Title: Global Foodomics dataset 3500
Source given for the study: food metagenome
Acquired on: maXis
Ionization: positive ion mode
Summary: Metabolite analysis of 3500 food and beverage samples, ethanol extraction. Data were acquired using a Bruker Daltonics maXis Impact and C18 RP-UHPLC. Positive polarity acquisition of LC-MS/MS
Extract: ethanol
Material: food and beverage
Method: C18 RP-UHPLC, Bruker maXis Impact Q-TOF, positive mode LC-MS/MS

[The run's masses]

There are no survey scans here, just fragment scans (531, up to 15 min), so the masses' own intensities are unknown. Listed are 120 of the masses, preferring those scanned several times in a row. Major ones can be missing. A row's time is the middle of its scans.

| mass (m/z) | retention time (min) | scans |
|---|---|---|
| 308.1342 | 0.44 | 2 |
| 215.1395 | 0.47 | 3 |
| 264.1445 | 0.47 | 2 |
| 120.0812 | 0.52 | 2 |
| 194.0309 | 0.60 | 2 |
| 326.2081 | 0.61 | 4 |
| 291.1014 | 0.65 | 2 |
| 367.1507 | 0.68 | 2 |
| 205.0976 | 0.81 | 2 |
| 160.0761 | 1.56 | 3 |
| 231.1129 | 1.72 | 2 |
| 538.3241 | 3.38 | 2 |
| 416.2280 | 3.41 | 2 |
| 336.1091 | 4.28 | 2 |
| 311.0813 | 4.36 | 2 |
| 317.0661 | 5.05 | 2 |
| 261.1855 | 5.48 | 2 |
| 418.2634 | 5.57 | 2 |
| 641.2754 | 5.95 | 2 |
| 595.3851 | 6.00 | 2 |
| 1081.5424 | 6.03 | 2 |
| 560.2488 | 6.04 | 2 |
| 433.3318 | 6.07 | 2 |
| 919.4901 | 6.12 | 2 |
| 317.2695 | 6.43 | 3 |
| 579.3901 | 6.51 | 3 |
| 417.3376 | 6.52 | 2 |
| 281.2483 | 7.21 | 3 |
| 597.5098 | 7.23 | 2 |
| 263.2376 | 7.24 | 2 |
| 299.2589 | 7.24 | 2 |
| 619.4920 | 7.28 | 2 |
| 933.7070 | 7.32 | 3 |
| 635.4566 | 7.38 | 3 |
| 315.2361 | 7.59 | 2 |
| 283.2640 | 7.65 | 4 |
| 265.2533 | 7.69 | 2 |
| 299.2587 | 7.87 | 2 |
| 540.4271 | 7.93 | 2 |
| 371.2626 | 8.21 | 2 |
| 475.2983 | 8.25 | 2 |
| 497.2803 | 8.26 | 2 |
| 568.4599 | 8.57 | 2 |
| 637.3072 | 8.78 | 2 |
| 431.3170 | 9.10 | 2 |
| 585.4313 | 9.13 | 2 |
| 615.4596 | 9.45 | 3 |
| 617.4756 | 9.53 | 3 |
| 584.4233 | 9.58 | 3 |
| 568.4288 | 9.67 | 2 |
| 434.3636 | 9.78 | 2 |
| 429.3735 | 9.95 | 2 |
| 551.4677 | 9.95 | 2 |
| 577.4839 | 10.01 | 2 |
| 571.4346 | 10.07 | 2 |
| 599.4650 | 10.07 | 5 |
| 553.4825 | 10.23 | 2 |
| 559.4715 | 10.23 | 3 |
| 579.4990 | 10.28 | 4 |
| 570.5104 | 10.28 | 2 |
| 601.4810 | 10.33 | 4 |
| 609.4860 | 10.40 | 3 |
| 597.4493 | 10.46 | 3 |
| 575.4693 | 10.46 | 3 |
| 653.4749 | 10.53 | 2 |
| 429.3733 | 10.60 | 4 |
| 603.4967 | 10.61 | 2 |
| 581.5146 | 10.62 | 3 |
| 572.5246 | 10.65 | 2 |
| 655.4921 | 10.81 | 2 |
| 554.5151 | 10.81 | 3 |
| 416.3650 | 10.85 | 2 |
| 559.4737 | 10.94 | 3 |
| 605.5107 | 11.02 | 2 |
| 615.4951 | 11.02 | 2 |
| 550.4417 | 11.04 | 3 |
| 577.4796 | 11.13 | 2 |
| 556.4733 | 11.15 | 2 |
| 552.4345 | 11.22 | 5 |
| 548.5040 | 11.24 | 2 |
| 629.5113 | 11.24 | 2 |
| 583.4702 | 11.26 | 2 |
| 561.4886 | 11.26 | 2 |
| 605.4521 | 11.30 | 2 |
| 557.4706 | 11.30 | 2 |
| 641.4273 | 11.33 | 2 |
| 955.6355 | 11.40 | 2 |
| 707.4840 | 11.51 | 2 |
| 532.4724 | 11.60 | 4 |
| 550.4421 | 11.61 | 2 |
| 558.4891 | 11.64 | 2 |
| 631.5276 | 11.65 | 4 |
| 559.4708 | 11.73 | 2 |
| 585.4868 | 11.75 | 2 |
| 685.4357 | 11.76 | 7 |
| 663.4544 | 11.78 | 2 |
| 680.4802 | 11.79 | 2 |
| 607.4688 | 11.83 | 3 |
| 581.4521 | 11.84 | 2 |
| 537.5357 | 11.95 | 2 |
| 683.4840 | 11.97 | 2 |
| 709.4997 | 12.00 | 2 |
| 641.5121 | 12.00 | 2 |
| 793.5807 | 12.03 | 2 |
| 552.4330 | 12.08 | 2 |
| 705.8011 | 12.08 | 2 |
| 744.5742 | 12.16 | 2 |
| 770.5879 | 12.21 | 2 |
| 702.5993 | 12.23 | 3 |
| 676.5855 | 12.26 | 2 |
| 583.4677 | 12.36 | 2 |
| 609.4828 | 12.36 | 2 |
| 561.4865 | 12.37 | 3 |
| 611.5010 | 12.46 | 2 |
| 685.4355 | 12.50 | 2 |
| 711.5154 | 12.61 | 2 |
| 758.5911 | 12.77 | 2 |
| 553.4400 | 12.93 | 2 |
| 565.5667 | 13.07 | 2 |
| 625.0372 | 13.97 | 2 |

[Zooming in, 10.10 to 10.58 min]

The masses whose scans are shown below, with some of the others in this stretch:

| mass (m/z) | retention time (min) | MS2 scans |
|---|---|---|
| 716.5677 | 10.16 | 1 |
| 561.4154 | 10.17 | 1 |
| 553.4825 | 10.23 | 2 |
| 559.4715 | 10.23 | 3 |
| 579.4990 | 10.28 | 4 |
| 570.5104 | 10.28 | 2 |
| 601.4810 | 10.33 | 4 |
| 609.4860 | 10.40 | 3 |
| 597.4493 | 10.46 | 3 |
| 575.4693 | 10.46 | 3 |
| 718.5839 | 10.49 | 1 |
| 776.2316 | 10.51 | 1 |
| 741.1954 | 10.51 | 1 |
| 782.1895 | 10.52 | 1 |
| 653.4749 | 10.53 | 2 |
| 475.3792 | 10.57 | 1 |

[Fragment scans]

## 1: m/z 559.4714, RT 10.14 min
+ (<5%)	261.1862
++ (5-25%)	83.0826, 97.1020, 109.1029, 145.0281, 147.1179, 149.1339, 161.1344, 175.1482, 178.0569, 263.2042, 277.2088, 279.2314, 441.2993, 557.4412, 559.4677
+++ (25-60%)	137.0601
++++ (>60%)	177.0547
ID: Ion formula C34H64NaO4+; adduct and structure open. This ion alone may not settle the call.

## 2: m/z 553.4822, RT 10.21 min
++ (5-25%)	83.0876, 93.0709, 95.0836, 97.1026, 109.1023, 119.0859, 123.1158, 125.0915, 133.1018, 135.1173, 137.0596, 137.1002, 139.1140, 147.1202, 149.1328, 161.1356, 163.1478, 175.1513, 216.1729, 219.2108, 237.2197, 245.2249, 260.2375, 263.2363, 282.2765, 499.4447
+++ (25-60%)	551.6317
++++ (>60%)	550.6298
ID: Small ions: 149.1328 C11H17+, 135.1173 C10H15+, 133.1018 C10H13+, 119.0859 C9H11+.

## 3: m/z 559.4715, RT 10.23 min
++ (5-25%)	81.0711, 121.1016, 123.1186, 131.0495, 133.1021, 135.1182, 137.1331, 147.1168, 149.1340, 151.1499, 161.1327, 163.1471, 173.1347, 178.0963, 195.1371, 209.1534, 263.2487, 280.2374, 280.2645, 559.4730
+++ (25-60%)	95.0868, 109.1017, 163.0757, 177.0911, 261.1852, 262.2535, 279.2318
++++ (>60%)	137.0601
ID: Best ion formula, uncertain: C36H63O4+. A better scan would help confirm this.

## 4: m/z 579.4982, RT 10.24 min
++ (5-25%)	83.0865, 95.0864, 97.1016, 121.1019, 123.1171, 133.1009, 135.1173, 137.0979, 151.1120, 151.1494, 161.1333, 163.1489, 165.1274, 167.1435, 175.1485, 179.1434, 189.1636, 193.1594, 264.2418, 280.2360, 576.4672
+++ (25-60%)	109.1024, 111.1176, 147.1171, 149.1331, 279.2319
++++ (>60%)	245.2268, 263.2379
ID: Fragments: 279.2319 C18H31O2+, 263.2379 C18H31O+, 245.2268 C18H29+, 147.1171 C11H15+. Best ion formula, uncertain: C36H67O5+.
Structure candidates for C36H66O5 [M+H]+, most likely first:
CCCCCCC(O)CC=CCCCCCCCC(=O)OC(CC=CCCCCCCCC(=O)O)CCCCCC, p=0.16
CCCCCCC(O)CC=CCCCCCCCC(=O)OC(=O)CCCCCCCC=CCC(O)CCCCCC, p=0.07
CCCCCCC(CC=CCCCCCCCC(=O)O)OC(CC=CCCCCCCCC(=O)O)CCCCCC, p=0.05
10-[(Z)-10-hydroxyoctadec-12-enoyl]oxyoctadec-12-enoic acid, CCCCCC=CCC(O)CCCCCCCCC(=O)OC(CC=CCCCCC)CCCCCCCCC(=O)O, p=0.03
something else, p=0.69

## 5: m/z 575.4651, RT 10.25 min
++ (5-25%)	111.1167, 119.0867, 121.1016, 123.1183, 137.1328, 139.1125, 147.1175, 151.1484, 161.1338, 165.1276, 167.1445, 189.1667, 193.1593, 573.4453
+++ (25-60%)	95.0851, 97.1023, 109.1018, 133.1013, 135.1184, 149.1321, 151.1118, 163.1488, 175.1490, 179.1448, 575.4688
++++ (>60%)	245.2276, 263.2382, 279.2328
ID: Ion formula C34H64NaO5+; adduct and structure open. This ion alone may not settle the call.

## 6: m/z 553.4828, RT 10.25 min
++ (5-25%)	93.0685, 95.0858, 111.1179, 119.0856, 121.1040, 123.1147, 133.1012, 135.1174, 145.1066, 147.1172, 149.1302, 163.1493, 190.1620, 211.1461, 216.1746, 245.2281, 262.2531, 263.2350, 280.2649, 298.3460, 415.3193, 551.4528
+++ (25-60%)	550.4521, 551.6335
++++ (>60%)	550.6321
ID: Best ion formula, uncertain: C34H65O5+. This ion alone may not settle the call. Some main peaks are unassigned, so the spectrum may be mixed.

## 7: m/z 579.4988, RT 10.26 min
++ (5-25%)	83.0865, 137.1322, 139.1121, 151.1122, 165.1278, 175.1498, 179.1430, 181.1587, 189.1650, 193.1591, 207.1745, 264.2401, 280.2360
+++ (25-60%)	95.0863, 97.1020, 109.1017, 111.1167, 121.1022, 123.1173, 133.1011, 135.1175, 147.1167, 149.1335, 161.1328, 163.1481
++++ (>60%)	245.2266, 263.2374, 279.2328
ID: Best ion formula, uncertain: C36H67O5+.
Structure candidates for C36H66O5 [M+H]+, most likely first:
CCCCCCC(O)CC=CCCCCCCCC(=O)OC(CC=CCCCCCCCC(=O)O)CCCCCC, p=0.16
CCCCCCC(O)CC=CCCCCCCCC(=O)OC(=O)CCCCCCCC=CCC(O)CCCCCC, p=0.07
CCCCCCC(CC=CCCCCCCCC(=O)O)OC(CC=CCCCCCCCC(=O)O)CCCCCC, p=0.05
10-[(Z)-10-hydroxyoctadec-12-enoyl]oxyoctadec-12-enoic acid, CCCCCC=CCC(O)CCCCCCCCC(=O)OC(CC=CCCCCC)CCCCCCCCC(=O)O, p=0.03
something else, p=0.69

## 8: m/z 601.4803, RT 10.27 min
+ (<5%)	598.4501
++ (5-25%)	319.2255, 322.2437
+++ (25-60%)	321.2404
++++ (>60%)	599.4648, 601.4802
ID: Peaks explained: 321.2404 C18H34NaO3+, 319.2255 C18H32NaO3+. C36H66NaO5+; most likely C36H66O5 as [M+Na]+. No structure assigned.

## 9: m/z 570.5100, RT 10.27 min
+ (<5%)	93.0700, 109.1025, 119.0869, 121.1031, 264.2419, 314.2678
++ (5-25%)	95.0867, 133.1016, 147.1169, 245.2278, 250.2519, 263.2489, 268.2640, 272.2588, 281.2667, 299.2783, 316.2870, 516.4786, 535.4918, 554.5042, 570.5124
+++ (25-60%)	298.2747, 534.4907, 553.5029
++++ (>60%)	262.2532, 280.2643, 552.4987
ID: Losses from the precursor: H2O to 552.4987, 2 H2O to 534.4907. C34H68NO5+; most likely C34H67NO5 as [M+H]+. No structure assigned.

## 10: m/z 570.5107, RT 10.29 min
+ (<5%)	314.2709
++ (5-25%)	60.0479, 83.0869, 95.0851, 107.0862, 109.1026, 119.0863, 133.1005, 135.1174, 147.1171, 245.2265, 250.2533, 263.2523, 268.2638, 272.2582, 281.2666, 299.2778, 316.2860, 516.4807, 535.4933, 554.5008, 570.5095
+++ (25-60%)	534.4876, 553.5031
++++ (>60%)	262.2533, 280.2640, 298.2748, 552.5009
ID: Losses from the precursor: H2O to 552.5009. Peaks explained: 552.5009 C34H66NO4+, 298.2748 C18H36NO2+, 280.2640 C18H34NO+, 262.2533 C18H32N+. C34H68NO5+; most likely C34H67NO5 as [M+H]+. No structure assigned.

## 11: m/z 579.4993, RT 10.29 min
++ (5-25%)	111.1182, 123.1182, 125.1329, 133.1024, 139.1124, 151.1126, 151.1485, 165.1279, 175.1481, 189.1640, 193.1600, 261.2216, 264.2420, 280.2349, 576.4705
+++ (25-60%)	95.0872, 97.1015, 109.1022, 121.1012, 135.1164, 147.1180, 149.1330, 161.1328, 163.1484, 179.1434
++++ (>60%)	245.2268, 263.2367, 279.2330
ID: Elutes with scan 8, and together they fit one molecule, C36H66O5, as [M+Na]+ there and [M+H]+ here. So this ion is probably C36H67O5+.
Structure candidates for C36H66O5 [M+H]+, most likely first:
CCCCCCC(O)CC=CCCCCCCCC(=O)OC(CC=CCCCCCCCC(=O)O)CCCCCC, p=0.16
CCCCCCC(O)CC=CCCCCCCCC(=O)OC(=O)CCCCCCCC=CCC(O)CCCCCC, p=0.07
CCCCCCC(CC=CCCCCCCCC(=O)O)OC(CC=CCCCCCCCC(=O)O)CCCCCC, p=0.05
10-[(Z)-10-hydroxyoctadec-12-enoyl]oxyoctadec-12-enoic acid, CCCCCC=CCC(O)CCCCCCCCC(=O)OC(CC=CCCCCC)CCCCCCCCC(=O)O, p=0.03
something else, p=0.69

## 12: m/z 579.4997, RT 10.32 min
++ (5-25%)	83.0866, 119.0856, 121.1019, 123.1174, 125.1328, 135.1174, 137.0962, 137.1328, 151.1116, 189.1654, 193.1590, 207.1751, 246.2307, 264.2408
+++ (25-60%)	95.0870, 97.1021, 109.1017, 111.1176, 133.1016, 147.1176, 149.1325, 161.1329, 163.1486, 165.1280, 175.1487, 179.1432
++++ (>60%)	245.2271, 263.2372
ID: Appears at about the same time as scan 8, and together they fit one molecule, C36H66O5, as [M+Na]+ there and [M+H]+ here. The ion is then C36H67O5+.
Structure candidates for C36H66O5 [M+H]+, most likely first:
CCCCCCC(O)CC=CCCCCCCCC(=O)OC(CC=CCCCCCCCC(=O)O)CCCCCC, p=0.16
CCCCCCC(O)CC=CCCCCCCCC(=O)OC(=O)CCCCCCCC=CCC(O)CCCCCC, p=0.07
CCCCCCC(CC=CCCCCCCCC(=O)O)OC(CC=CCCCCCCCC(=O)O)CCCCCC, p=0.05
10-[(Z)-10-hydroxyoctadec-12-enoyl]oxyoctadec-12-enoic acid, CCCCCC=CCC(O)CCCCCCCCC(=O)OC(CC=CCCCCC)CCCCCCCCC(=O)O, p=0.03
something else, p=0.69

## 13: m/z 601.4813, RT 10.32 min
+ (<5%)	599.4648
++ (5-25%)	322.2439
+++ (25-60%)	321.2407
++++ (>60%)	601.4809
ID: C36H66NaO5+; most likely C36H66O5 as [M+Na]+. No structure assigned.
Structure candidates for C36H66O5 [M+Na]+, most likely first:
CCCCCCC(O)CC=CCCCCCCCC(=O)OC(=O)CCCCCCCC=CCC(O)CCCCCC, p=0.07
12-[(12R)-12-hydroxyoctadec-9-enoyl]oxyoctadec-2-enoic acid, CCCCCCC(O)CC=CCCCCCCCC(=O)OC(CCCCCC)CCCCCCCCC=CC(=O)O, p=0.06
something else, p=0.87

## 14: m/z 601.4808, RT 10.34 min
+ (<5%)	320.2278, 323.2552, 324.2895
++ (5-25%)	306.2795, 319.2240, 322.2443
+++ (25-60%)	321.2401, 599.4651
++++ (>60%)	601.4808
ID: Best ion formula, uncertain: C36H66NaO5+. A better scan would help confirm this.

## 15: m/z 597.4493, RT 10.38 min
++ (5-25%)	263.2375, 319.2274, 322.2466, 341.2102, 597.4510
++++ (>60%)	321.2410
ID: C36H62NaO5+; most likely C36H62O5 as [M+Na]+. No structure assigned. A better scan would help confirm this.

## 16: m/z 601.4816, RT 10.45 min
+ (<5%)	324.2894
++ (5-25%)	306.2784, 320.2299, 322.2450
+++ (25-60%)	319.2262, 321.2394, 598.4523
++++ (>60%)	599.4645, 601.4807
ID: Best ion formula, uncertain: C36H66NaO5+. A better scan would help confirm this.

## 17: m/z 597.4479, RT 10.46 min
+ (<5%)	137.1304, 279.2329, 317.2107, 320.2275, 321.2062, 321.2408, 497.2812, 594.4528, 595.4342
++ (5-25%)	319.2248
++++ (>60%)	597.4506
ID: Peaks explained: 321.2408 C18H34NaO3+, 319.2248 C18H32NaO3+, 317.2107 C18H30NaO3+. C36H62NaO5+; most likely C36H62O5 as [M+Na]+. No structure assigned.
Structure candidates for C36H62O5 [M+Na]+, most likely first:
CCC=CCC=CCC(O)CCCCCCCCC(=O)OC(CC=CCC=CCC)CCCCCCCCC(=O)O, p=0.07
CCC=CCCC(O)CC=CCCCCCCCC(=O)OC(CC=CCCCCCCCC(=O)O)CCC=CCC, p=0.04
CCCCCC1OC1CC=CCCCCCCCC(=O)OC(=O)CCCCCCCC=CCC1OC1CCCCC (in silico), p=0.03
something else, p=0.86

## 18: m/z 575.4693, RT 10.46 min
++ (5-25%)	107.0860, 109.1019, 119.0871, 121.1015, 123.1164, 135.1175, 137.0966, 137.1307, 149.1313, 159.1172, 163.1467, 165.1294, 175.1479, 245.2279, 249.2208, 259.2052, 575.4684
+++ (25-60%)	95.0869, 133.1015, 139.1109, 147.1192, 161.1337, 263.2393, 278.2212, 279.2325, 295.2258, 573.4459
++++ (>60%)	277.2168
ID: Comes out with scan 15, and the two masses fit one molecule, C36H62O5, as [M+Na]+ there and [M+H]+ here. The ion is then C36H63O5+.

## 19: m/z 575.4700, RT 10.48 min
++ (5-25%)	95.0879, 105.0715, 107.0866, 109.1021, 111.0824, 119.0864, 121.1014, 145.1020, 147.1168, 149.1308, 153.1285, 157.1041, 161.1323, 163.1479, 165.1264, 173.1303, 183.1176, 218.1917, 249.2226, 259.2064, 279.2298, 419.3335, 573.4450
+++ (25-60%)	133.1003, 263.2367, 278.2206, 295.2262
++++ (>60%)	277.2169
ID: Elutes with scan 15, and together they fit one molecule, C36H62O5, as [M+Na]+ there and [M+H]+ here. That would make the ion C36H63O5+.

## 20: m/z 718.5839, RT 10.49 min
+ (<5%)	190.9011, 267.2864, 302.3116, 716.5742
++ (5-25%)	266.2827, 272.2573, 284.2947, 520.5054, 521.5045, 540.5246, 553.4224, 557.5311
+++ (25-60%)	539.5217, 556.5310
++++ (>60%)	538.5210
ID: Losses from the precursor: C6H10O5 to 556.5310, C6H12O6 to 538.5210. Assigned product ions: 556.5310 C34H70NO4+, 538.5210 C34H68NO3+. Probably HexCer 34:0;O3, C40H79NO9, as [M+H]+.

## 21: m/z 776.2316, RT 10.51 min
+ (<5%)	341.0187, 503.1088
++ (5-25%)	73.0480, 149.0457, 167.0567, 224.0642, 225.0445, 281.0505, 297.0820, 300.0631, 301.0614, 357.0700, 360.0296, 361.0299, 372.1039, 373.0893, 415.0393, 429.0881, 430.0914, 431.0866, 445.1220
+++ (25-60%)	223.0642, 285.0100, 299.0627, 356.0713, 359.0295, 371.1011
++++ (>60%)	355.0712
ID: Reads as siloxane background ion.

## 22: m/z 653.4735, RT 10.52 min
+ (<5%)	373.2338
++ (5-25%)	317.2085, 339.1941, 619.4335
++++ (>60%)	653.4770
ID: Best ion formula, uncertain: C39H66NaO6+. A better scan would help confirm this.

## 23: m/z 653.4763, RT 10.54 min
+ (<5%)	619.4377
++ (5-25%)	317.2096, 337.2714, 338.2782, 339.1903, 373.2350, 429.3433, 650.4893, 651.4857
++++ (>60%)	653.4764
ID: Best ion formula, uncertain: C39H66NaO6+. A better scan would help confirm this.

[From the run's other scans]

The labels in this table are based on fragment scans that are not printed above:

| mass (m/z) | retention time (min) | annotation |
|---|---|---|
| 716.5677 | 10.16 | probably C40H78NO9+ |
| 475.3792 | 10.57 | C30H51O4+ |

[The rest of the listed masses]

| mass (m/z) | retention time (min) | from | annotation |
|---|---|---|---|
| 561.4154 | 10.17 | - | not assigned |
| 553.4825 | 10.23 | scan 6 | tentatively C34H65O5+ (the spectrum may be mixed) |
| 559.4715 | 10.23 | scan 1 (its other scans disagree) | probably C34H64NaO4+ |
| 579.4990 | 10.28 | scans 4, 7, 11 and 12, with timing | probably [M+H]+ of the molecule that gives 601.4810 (C36H66O5) |
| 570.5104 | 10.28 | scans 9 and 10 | probably C34H67NO5 [M+H]+ |
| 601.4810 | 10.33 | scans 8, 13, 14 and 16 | probably C36H66O5 [M+Na]+ |
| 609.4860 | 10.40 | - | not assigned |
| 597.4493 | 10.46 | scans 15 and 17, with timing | probably [M+Na]+ of the molecule that gives 575.4693 (C36H62O5) |
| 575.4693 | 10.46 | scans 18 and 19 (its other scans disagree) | probably C36H62O5 [M+H]+ |
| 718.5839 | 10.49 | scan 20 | likely HexCer 34:0;O3, C40H79NO9 [M+H]+ |
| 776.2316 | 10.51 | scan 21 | probably a siloxane background ion |
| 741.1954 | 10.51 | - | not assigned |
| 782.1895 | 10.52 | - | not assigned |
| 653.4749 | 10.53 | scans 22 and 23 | tentatively C39H66NaO6+ |

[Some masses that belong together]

- At 10.33 min, 2 masses probably come from one molecule, C36H66O5: 601.4810 [M+Na]+ and 579.4990 [M+H]+.
- At 10.46 min, 2 masses probably come from one molecule, C36H62O5: 575.4693 [M+H]+ and 597.4493 [M+Na]+.